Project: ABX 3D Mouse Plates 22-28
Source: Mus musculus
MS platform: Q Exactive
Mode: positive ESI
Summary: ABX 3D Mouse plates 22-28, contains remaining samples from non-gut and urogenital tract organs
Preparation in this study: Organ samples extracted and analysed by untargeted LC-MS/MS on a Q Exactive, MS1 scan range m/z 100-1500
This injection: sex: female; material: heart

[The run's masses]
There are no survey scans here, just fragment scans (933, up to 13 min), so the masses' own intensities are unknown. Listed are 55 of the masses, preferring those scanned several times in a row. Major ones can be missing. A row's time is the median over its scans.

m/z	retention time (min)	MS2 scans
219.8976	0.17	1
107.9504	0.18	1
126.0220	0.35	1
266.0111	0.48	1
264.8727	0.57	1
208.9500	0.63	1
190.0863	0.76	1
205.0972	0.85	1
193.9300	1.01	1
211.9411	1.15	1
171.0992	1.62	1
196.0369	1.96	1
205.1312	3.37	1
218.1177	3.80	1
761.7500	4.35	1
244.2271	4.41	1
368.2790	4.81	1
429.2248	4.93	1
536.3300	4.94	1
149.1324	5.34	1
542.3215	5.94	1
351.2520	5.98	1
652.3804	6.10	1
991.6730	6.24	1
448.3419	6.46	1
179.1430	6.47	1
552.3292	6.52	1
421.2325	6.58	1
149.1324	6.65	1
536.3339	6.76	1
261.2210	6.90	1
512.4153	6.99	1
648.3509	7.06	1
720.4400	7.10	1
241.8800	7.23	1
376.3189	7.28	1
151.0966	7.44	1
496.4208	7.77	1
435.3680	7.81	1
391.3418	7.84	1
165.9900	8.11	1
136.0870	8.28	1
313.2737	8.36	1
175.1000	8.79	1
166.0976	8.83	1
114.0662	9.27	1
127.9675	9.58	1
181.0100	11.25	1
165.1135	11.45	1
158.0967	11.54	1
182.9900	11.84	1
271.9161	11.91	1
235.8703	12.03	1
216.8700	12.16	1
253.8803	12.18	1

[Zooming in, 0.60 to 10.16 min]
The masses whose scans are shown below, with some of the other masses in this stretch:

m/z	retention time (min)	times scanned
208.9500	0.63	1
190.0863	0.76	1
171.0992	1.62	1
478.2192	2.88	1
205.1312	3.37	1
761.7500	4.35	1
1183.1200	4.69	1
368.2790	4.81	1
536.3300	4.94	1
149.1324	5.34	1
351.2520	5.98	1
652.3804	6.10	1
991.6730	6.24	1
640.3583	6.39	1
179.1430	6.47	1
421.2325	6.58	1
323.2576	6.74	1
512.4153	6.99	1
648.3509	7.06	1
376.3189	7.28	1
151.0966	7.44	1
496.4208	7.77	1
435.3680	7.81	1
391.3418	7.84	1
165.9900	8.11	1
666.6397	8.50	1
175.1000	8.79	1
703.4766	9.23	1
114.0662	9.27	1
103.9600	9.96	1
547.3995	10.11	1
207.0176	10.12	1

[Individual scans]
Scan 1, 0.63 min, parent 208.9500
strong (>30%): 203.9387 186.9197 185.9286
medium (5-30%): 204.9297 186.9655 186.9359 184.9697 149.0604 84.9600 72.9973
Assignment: Likely inorganic or metal-containing ion.

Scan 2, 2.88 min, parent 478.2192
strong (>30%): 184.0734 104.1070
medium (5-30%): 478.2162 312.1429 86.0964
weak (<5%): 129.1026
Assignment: Ranked ion formulas (unconfirmed): C26H33NNaO6+ 0.08. Small ions: 104.1070 C5H14NO+, 86.0964 C5H12N+. Possible markers: 104.1070 (choline).

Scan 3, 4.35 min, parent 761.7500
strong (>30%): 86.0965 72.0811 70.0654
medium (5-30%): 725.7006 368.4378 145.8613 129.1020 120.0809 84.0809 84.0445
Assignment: Small ions: 129.1020 C6H13N2O+, 120.0809 C8H10N+, 86.0965 C5H12N+, 84.0809 C5H10N+, 84.0445 C4H6NO+, 72.0811 C4H10N+, 70.0654 C4H8N+. Possible markers: 86.0965 (leucine or isoleucine immonium), 84.0445 (glutamate or glutamine fragment), 70.0654 (proline immonium).

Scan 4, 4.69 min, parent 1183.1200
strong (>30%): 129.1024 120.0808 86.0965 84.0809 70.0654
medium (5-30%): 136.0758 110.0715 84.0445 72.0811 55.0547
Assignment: Small ions: 136.0758 C8H10NO+, 129.1024 C6H13N2O+, 120.0808 C8H10N+, 110.0715 C5H8N3+, 86.0965 C5H12N+, 84.0809 C5H10N+, 84.0445 C4H6NO+, 72.0811 C4H10N+, 70.0654 C4H8N+, 55.0547 C4H7+. Possible markers: 136.0758 (tyrosine immonium), 120.0808 (phenylalanine immonium), 110.0715 (histidine immonium).

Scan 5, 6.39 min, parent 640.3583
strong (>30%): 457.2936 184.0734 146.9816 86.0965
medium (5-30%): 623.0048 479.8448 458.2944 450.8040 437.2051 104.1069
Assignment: Tentative composition C31H56NNaO9P+. Another ion of the same compound would help confirm this.
Annotated peaks: 86.0965 C5H12N+; 104.1069 C5H14NO+; 146.9816 C2H5NaO4P+; 437.2051 C21H35NaO6P+

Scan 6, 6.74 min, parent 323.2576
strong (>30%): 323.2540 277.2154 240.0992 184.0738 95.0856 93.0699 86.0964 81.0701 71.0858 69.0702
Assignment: Mass differences fit C2H6O to 277.2154. Small ions: 95.0856 C7H11+, 93.0699 C7H9+, 86.0964 C5H12N+, 81.0701 C6H9+, 71.0858 C5H11+, 69.0702 C5H9+.

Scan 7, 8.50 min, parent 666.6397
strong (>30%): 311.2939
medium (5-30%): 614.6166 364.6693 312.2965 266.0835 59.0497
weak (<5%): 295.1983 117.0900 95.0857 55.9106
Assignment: Ranked ion formulas (unconfirmed): C42H84NO4+ 0.77. If C42H84NO4+: peaks explained: 311.2939 C20H39O2+, 95.0857 C7H11+, 59.0497 C3H7O+.

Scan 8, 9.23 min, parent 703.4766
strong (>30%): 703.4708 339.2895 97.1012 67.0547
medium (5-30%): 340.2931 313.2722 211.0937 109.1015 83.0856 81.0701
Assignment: Tentative composition C39H68NaO9+.
Annotated peaks: 67.0547 C5H7+; 81.0701 C6H9+; 83.0856 C6H11+; 97.1012 C7H13+; 109.1015 C8H13+; 211.0937 C9H16NaO4+; 339.2895 C21H39O3+; 703.4708 C39H68NaO9+ precursor

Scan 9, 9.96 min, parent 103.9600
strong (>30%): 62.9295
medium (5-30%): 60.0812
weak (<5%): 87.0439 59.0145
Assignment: Likely inorganic or metal-containing ion. This scan alone may not settle the call.

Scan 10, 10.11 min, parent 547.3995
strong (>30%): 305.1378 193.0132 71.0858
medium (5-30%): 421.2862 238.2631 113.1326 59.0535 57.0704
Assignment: Likely formula C33H54O6 ([M+H]+, ion C33H55O6+).
Annotated peaks: 57.0704 C4H9+; 71.0858 C5H11+; 113.1326 C8H17+; 193.0132 C9H5O5+; 305.1378 C17H21O5+

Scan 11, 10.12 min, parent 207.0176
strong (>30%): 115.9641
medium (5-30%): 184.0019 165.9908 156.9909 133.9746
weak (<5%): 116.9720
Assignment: Likely inorganic or metal-containing ion.

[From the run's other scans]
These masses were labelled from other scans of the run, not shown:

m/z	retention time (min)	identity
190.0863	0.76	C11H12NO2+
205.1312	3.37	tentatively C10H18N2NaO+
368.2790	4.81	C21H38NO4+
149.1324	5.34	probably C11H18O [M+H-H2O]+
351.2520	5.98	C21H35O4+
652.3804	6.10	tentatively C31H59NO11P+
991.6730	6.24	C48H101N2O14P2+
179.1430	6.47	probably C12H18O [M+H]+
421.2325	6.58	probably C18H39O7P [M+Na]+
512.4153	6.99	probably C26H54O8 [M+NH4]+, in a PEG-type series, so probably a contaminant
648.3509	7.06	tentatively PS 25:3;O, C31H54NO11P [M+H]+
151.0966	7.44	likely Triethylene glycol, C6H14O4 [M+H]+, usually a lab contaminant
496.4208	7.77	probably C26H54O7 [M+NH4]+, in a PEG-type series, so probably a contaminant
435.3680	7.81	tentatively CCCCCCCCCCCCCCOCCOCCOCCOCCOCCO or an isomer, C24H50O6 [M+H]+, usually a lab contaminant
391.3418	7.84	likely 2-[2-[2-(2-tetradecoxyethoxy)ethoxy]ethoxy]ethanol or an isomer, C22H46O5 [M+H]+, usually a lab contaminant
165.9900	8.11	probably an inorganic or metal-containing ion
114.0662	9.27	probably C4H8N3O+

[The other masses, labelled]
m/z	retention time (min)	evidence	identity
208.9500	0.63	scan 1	probably an inorganic or metal-containing ion
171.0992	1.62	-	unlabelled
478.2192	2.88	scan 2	unlabelled
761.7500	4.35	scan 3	unlabelled
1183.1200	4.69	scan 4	unlabelled
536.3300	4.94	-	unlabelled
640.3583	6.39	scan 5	tentatively C31H56NNaO9P+
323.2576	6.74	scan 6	unlabelled
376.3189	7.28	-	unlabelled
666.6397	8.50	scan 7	unlabelled
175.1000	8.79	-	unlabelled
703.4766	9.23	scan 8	tentatively C39H68NaO9+
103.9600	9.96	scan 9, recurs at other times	probably an inorganic or metal-containing ion (perhaps background, or a peak's tail)
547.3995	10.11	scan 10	probably C33H54O6 [M+H]+
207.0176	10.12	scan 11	probably an inorganic or metal-containing ion